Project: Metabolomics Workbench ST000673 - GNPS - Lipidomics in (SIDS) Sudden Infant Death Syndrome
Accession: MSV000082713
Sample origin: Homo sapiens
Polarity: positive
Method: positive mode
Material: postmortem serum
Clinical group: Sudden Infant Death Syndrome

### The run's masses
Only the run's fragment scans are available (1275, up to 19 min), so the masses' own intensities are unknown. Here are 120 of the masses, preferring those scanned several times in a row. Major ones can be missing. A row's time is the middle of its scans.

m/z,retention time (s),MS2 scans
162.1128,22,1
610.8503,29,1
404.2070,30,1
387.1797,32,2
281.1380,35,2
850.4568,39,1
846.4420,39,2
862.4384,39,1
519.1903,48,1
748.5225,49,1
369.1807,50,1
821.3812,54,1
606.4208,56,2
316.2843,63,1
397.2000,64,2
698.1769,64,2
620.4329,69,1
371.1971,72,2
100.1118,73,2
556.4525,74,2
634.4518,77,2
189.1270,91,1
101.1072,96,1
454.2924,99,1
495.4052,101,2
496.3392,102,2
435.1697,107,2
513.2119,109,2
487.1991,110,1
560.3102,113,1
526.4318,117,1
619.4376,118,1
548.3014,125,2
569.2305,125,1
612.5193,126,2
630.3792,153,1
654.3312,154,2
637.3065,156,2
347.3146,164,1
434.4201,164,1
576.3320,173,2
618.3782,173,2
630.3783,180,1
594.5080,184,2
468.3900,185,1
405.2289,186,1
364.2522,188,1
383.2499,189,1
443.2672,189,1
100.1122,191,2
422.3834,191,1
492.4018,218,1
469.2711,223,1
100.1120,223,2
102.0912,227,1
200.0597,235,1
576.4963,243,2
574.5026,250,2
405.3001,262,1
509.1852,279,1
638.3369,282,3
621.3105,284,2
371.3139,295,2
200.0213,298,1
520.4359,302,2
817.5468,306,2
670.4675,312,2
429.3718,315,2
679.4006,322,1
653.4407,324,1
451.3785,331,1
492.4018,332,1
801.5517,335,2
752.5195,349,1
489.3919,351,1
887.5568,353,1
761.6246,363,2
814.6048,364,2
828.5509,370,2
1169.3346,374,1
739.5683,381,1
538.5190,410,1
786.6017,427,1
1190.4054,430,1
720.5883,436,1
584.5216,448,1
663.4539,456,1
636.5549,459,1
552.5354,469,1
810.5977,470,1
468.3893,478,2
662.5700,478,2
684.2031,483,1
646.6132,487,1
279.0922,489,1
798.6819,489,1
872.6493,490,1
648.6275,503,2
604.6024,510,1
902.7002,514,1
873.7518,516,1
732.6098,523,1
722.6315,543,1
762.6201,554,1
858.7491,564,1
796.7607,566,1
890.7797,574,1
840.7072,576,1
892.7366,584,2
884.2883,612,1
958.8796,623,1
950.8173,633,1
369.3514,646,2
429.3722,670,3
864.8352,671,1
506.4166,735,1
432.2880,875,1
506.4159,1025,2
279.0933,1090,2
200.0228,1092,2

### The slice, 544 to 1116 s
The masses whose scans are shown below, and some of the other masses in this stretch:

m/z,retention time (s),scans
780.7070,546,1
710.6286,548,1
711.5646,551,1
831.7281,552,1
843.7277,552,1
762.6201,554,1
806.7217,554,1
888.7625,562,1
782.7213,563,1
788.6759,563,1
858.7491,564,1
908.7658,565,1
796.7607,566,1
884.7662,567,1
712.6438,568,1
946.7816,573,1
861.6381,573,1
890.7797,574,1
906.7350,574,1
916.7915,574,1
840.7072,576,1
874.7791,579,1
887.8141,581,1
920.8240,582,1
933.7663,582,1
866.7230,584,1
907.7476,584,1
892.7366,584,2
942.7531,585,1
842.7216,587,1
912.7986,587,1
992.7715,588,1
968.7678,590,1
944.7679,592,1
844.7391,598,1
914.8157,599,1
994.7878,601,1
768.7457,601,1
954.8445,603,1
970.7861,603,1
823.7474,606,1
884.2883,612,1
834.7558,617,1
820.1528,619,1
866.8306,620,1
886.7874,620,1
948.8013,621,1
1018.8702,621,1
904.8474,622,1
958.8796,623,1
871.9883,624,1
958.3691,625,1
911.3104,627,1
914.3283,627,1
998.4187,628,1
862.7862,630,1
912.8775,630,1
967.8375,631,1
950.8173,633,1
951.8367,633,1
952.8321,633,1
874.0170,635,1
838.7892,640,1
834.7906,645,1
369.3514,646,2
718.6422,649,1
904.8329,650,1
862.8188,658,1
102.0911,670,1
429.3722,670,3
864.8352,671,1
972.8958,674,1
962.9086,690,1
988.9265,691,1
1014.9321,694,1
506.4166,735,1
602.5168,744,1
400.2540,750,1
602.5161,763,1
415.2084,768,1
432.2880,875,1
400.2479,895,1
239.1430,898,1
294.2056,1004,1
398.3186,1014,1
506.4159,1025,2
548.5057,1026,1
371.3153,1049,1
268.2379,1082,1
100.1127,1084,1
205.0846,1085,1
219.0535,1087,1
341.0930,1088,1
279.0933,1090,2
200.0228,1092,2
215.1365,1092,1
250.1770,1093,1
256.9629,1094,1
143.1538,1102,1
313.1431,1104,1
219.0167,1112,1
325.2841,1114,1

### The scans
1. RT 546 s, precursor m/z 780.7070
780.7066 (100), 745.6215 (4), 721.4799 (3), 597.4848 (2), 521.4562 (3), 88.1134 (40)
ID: The ion is C48H94NO6+. This scan alone may not settle the call.

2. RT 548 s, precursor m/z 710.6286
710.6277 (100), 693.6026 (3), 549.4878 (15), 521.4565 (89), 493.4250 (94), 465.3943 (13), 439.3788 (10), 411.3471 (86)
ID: triacylglycerol; TG 40:1; C43H80O6; [M+NH4]+. Only the total of carbons and double bonds is known.
Fragment ions: 411.3471 = C25H47O4+; 439.3788 = C27H51O4+; 465.3943 = C29H53O4+; 493.4250 = C31H57O4+; 521.4565 = C33H61O4+; 549.4878 = C35H65O4+; 710.6277 = C43H84NO6+ (precursor)

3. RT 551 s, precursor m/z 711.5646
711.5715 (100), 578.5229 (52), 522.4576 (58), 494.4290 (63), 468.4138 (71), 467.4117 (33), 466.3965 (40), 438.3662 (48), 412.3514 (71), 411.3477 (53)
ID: Ion formula probably C47H76NaO3+. This ion alone may not settle the call.

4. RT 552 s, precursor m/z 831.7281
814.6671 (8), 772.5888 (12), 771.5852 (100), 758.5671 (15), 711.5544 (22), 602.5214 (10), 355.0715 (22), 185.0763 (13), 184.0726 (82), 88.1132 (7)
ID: Level 3: SM 43:0;O2 | C48H99N2O6P | [M+H]+. Sum composition; the individual chains are not resolved.
Fragment ions: 88.1132 = C5H14N+; 184.0726 = C5H15NO4P+

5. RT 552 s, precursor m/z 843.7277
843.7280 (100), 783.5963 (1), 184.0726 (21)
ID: Probably SM 44:1;O2, C49H99N2O6P, as [M+H]+. (p = 0.89).
Fragment ions: 184.0726 = C5H15NO4P+; 843.7280 = C49H100N2O6P+ (precursor)

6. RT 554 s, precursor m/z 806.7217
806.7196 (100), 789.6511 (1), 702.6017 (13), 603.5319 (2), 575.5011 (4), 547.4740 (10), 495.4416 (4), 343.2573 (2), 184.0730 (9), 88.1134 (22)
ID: Precursor ion composition C50H96NO6+; no structure assigned.
Fragment ions: 495.4416 = C31H59O4+; 547.4740 = C35H63O4+; 575.5011 = C37H67O4+; 603.5319 = C39H71O4+; 806.7196 = C50H96NO6+ (precursor)

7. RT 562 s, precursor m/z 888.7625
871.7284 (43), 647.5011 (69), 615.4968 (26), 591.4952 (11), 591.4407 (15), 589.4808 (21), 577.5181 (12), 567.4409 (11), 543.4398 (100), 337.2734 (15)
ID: Ion formula probably C55H102NO7+.
Fragment ions: 337.2734 = C21H37O3+; 543.4398 = C35H59O4+; 577.5181 = C37H69O4+; 589.4808 = C37H65O5+; 591.4952 = C37H67O5+; 615.4968 = C39H67O5+

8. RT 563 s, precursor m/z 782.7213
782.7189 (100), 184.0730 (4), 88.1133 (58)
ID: The ion is C48H96NO6+.

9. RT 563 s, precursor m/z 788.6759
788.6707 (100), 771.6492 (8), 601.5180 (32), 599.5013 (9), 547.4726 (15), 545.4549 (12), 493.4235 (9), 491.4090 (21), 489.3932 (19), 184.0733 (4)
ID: Level 3: TG 46:4 | C49H86O6 | [M+NH4]+. Sum composition; the individual chains are not resolved.
Fragment ions: 489.3932 = C31H53O4+; 491.4090 = C31H55O4+; 493.4235 = C31H57O4+; 545.4549 = C35H61O4+; 547.4726 = C35H63O4+; 599.5013 = C39H67O4+; 601.5180 = C39H69O4+; 771.6492 = C49H87O6+ (NH3 lost); 788.6707 = C49H90NO6+ (precursor)

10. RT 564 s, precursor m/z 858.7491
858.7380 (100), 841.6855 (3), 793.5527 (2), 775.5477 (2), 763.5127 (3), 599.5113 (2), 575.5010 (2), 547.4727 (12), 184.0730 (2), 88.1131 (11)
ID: The ion is C54H100NO6+. (p = 0.99). Likely class: Glycerolipids.
Fragment ions: 547.4727 = C35H63O4+; 575.5010 = C37H67O4+

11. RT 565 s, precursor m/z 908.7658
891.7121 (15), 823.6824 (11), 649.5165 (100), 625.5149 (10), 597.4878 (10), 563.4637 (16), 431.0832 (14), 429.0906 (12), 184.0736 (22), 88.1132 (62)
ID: Ion formula probably C58H102NO6+.
Fragment ions: 597.4878 = C39H65O4+; 649.5165 = C43H69O4+; 823.6824 = C53H91O6+ (C5H11N lost)

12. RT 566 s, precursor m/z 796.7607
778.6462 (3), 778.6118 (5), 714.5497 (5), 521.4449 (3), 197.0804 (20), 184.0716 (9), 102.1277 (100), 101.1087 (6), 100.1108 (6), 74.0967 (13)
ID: Small ions: 102.1277 C6H16N+, 74.0967 C4H12N+.

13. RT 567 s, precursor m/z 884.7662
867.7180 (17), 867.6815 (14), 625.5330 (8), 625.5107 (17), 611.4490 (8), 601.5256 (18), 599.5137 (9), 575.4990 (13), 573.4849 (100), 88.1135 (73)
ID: C56H102NO6+; most likely C56H98O6 as [M+NH4]+. No structure assigned. (p = 0.92). Likely class: Glycerolipids. This scan alone may not settle the call.
Fragment ions: 573.4849 = C37H65O4+; 625.5107 = C40H67NO4+•

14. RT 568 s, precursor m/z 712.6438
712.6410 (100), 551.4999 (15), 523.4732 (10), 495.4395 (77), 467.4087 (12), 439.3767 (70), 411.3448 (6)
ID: Level 3: TG 40:0 | C43H82O6 | [M+NH4]+. Sum composition; the individual chains are not resolved.
Fragment ions: 411.3448 = C25H47O4+; 439.3767 = C27H51O4+; 467.4087 = C29H55O4+; 495.4395 = C31H59O4+; 523.4732 = C33H63O4+; 712.6410 = C43H86NO6+ (precursor)

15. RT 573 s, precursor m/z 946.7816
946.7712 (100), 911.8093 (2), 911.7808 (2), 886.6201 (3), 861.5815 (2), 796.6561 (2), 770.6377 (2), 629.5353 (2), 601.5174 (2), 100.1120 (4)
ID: Ion formula probably C61H104NO6+. (p = 0.59).
Fragment ions: 601.5174 = C39H69O4+; 629.5353 = C40H71NO4+•; 770.6377 = C49H86O6+•; 796.6561 = C51H88O6+•

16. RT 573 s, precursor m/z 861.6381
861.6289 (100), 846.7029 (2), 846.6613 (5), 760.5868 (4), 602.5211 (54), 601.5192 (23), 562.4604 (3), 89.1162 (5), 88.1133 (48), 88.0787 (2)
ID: Ion formula probably C53H90KO6+.
Fragment ions: 601.5192 = C39H69O4+; 602.5211 = C41H71K+•; 861.6289 = C53H90KO6+ (precursor)

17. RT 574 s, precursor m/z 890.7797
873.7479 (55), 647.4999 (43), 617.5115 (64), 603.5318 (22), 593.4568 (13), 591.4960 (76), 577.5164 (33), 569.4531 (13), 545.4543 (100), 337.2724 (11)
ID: Ion formula probably C55H104NO7+.
Fragment ions: 337.2724 = C21H37O3+; 545.4543 = C35H61O4+; 577.5164 = C37H69O4+; 591.4960 = C37H67O5+; 603.5318 = C39H71O4+; 617.5115 = C39H69O5+

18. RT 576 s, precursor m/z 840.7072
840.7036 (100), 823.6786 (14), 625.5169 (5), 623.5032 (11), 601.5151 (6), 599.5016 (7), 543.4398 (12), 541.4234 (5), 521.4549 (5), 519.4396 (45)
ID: Level 3: TG 50:6 | C53H90O6 | [M+NH4]+.
Fragment ions: 519.4396 = C33H59O4+; 521.4549 = C33H61O4+; 541.4234 = C35H57O4+; 543.4398 = C35H59O4+; 599.5016 = C39H67O4+; 623.5032 = C41H67O4+; 625.5169 = C41H69O4+; 823.6786 = C53H91O6+ (NH3 lost); 840.7036 = C53H94NO6+ (precursor)

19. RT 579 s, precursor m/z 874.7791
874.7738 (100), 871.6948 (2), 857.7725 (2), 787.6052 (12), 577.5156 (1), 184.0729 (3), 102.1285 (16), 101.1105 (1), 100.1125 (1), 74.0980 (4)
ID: Small ions: 102.1285 C6H16N+, 100.1125 C6H14N+.

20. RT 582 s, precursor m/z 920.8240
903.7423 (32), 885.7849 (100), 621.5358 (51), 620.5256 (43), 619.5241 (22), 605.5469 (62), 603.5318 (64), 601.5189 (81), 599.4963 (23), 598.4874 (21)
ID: The ion is C57H110NO7+. This scan alone may not settle the call.

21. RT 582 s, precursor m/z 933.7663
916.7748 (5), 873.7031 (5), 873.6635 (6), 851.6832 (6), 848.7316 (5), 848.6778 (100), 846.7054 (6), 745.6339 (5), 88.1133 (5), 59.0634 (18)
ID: Ion formula probably C59H101N2O6+. This ion alone may not settle the call. (p = 0.77).
Fragment ions: 745.6339 = C47H85O6+; 848.6778 = C54H90NO6+ (C5H11N lost); 851.6832 = C53H91N2O6+ (C6H10 lost); 873.7031 = C56H93N2O5+ (C3H8O lost)

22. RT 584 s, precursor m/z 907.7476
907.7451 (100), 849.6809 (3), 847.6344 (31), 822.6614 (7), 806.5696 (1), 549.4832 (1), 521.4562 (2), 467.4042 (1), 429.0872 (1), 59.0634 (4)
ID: The ion is C57H99N2O6+. This ion alone may not settle the call.

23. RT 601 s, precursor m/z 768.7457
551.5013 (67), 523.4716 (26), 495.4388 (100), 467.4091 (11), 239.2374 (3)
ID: The ion is C48H98NO5+. Much of the strong signal is not assigned to this ion.

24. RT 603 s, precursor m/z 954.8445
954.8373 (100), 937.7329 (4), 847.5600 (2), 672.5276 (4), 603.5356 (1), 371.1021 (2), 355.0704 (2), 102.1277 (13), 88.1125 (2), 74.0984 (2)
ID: Small ions: 102.1277 C6H16N+, 88.1125 C5H14N+.

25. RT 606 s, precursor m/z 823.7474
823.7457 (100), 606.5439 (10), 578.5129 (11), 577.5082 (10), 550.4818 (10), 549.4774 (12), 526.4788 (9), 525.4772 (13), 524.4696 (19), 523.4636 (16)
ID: Ion formula probably C50H99N2O6+. (p = 0.58).
Fragment ions: 524.4696 = C32H62NO4+; 549.4774 = C34H63NO4+•; 550.4818 = C34H64NO4+; 577.5082 = C36H67NO4+•; 578.5129 = C36H68NO4+; 606.5439 = C38H72NO4+; 823.7457 = C50H99N2O6+ (precursor)

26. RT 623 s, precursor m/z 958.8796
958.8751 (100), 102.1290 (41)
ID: Ion formula probably C61H116NO6+. This scan alone may not settle the call.

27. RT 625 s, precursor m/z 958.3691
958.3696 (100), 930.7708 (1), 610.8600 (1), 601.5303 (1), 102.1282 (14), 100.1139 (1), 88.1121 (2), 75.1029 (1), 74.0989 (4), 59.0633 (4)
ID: Small ions: 102.1282 C6H16N+, 88.1121 C5H14N+.

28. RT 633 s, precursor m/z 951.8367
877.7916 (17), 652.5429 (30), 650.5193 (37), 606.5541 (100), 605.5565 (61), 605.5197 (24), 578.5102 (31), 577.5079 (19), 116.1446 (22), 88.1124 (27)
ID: Small ions: 88.1124 C5H14N+.

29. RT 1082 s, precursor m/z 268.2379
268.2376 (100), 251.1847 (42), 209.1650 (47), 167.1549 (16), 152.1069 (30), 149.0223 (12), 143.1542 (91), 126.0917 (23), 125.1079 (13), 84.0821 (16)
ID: Precursor loses C3H9N to 209.1650. Small ions: 167.1549 C10H19N2+, 143.1542 C8H19N2+, 126.0917 C7H12NO+, 125.1079 C7H13N2+.

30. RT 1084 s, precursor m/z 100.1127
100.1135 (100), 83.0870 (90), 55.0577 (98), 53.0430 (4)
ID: The ion is C6H14N+.

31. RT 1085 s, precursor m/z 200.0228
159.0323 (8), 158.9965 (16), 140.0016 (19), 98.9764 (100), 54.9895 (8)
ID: Probably not a sample metabolite as such: calcium adduct ion, CaC6H10NO4+. (p = 0.80)

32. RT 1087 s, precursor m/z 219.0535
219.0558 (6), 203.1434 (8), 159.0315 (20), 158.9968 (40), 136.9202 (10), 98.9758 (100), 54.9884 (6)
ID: Likely metal adduct ion. (p = 0.60)

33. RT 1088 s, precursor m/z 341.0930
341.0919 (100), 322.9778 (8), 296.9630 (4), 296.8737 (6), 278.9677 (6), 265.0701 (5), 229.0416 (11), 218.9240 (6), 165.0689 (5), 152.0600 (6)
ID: No annotation.

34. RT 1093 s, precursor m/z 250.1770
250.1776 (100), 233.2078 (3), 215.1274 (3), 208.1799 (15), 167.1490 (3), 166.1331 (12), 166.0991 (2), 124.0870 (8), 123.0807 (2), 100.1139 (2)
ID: Likely 1-(heptan-2-ylamino)cyclopentane-1-carboxylic acid, CCCCCC(C)NC1(C(=O)O)CCCC1 (C13H25NO2, [M+Na]+). This ion alone may not settle the call. (p = 0.72).
Fragment ions: 123.0807 = C8H11O+; 250.1776 = C13H25NNaO2+ (precursor)

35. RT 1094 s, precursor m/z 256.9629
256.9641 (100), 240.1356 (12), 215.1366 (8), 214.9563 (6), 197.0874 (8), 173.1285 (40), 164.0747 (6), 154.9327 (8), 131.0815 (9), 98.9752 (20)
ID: Likely inorganic or metal-containing ion. (p = 0.80)

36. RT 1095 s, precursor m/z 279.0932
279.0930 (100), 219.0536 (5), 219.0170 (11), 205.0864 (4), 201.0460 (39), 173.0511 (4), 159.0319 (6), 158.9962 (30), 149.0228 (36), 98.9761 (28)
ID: [M+H]+ of C18H15OP: Triphenylphosphine oxide, O=P(c1ccccc1)(c1ccccc1)c1ccccc1, or an isomer much like it.

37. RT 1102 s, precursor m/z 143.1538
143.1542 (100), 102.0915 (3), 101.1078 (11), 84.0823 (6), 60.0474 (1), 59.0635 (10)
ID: C8H19N2+; most likely C8H18N2 as [M+H]+. No structure assigned.

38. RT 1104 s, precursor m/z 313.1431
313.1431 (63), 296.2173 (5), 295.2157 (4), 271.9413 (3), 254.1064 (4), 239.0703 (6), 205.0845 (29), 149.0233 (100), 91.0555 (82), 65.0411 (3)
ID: Ion formula probably C19H21O4+. This spectrum alone may not be enough to confirm it.

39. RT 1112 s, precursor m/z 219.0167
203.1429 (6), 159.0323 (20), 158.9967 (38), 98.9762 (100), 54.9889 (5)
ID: Likely metal adduct ion. (p = 0.66)

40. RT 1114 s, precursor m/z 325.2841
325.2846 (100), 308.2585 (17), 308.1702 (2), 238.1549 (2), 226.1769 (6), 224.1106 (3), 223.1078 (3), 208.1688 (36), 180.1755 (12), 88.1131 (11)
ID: Ion formula probably C19H37N2O2+. (p = 0.61).
Fragment ions: 88.1131 = C5H14N+; 180.1755 = C12H22N+; 208.1688 = C13H22NO+; 308.2585 = C19H34NO2+ (NH3 lost); 325.2846 = C19H37N2O2+ (precursor)

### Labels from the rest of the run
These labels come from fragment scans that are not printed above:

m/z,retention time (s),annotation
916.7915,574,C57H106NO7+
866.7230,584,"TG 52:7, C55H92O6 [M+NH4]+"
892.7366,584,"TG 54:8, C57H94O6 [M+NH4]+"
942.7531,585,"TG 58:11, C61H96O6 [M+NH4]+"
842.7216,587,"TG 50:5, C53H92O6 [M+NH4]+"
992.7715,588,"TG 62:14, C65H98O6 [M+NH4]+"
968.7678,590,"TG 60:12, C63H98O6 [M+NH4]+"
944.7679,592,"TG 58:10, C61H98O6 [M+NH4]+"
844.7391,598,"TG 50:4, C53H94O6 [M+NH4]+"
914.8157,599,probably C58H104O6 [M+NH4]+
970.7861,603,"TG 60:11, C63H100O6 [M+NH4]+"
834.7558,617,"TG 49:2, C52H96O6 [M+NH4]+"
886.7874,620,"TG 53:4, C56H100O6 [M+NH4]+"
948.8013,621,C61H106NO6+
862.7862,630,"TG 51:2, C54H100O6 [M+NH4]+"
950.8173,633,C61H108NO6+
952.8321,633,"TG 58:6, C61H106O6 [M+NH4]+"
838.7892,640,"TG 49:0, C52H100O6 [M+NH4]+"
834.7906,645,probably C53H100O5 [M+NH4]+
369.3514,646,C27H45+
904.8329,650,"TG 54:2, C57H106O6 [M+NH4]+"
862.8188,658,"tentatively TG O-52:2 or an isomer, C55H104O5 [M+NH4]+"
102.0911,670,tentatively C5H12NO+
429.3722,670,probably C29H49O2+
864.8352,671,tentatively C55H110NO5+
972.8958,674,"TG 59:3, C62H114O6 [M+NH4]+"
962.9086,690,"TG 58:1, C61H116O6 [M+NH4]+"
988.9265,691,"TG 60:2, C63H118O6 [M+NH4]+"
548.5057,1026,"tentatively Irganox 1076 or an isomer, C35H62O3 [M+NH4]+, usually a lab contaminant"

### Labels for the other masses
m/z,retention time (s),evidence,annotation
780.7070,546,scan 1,probably C48H94NO6+
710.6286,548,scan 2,"TG 40:1, C43H80O6 [M+NH4]+"
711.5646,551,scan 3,tentatively C47H76NaO3+
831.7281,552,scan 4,"SM 43:0;O2, C48H99N2O6P [M+H]+"
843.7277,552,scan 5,"likely SM 44:1;O2, C49H99N2O6P [M+H]+"
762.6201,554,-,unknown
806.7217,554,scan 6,C50H96NO6+
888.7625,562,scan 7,tentatively C55H102NO7+
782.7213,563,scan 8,probably C48H96NO6+
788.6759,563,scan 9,"TG 46:4, C49H86O6 [M+NH4]+"
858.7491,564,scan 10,C54H100NO6+
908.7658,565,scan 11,tentatively C58H102NO6+
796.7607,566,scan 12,unknown
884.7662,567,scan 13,probably C56H98O6 [M+NH4]+
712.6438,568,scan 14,"TG 40:0, C43H82O6 [M+NH4]+"
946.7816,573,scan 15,tentatively C61H104NO6+
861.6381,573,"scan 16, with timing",probably [M+K]+ of the molecule that gives 840.7072 (TG 50:6)
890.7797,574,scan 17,tentatively C55H104NO7+
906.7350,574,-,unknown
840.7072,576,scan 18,"TG 50:6, C53H90O6 [M+NH4]+"
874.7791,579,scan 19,unknown
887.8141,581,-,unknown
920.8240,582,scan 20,probably C57H110NO7+
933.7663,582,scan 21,tentatively C59H101N2O6+
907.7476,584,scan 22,probably C57H99N2O6+
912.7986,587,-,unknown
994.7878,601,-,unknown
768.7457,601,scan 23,probably C48H98NO5+ (the spectrum may be mixed)
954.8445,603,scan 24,unknown
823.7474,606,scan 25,tentatively C50H99N2O6+
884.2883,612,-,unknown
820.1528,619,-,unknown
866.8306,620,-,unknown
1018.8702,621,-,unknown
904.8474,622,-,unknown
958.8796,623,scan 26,tentatively C61H116NO6+
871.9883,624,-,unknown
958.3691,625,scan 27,unknown
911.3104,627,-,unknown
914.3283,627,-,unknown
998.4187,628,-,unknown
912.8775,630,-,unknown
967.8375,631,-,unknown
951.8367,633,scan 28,unknown
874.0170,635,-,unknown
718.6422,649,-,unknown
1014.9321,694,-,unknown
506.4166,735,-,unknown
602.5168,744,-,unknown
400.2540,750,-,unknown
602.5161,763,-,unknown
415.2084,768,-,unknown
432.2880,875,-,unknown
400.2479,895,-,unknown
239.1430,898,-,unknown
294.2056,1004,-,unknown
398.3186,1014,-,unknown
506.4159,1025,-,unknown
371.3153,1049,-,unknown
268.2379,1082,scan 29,unknown
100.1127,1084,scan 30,probably C6H14N+
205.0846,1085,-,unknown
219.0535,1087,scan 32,probably a metal adduct ion
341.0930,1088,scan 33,unknown
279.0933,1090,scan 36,"likely Triphenylphosphine oxide or an isomer, C18H15OP [M+H]+, usually a lab contaminant"
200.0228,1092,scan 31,probably a calcium adduct ion
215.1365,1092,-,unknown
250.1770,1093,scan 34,"likely 1-(heptan-2-ylamino)cyclopentane-1-carboxylic acid, C13H25NO2 [M+Na]+"
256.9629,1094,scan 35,probably an inorganic or metal-containing ion
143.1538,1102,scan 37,probably C8H18N2 [M+H]+
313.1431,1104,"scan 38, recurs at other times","tentatively C19H21O4+ (perhaps background, or a peak's tail)"
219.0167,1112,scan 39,probably a metal adduct ion
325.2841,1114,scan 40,tentatively C19H37N2O2+

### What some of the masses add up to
- At 576 s, 2 masses probably come from one molecule, TG 50:6 (C53H90O6): 840.7072 [M+NH4]+ and 861.6381 [M+K]+.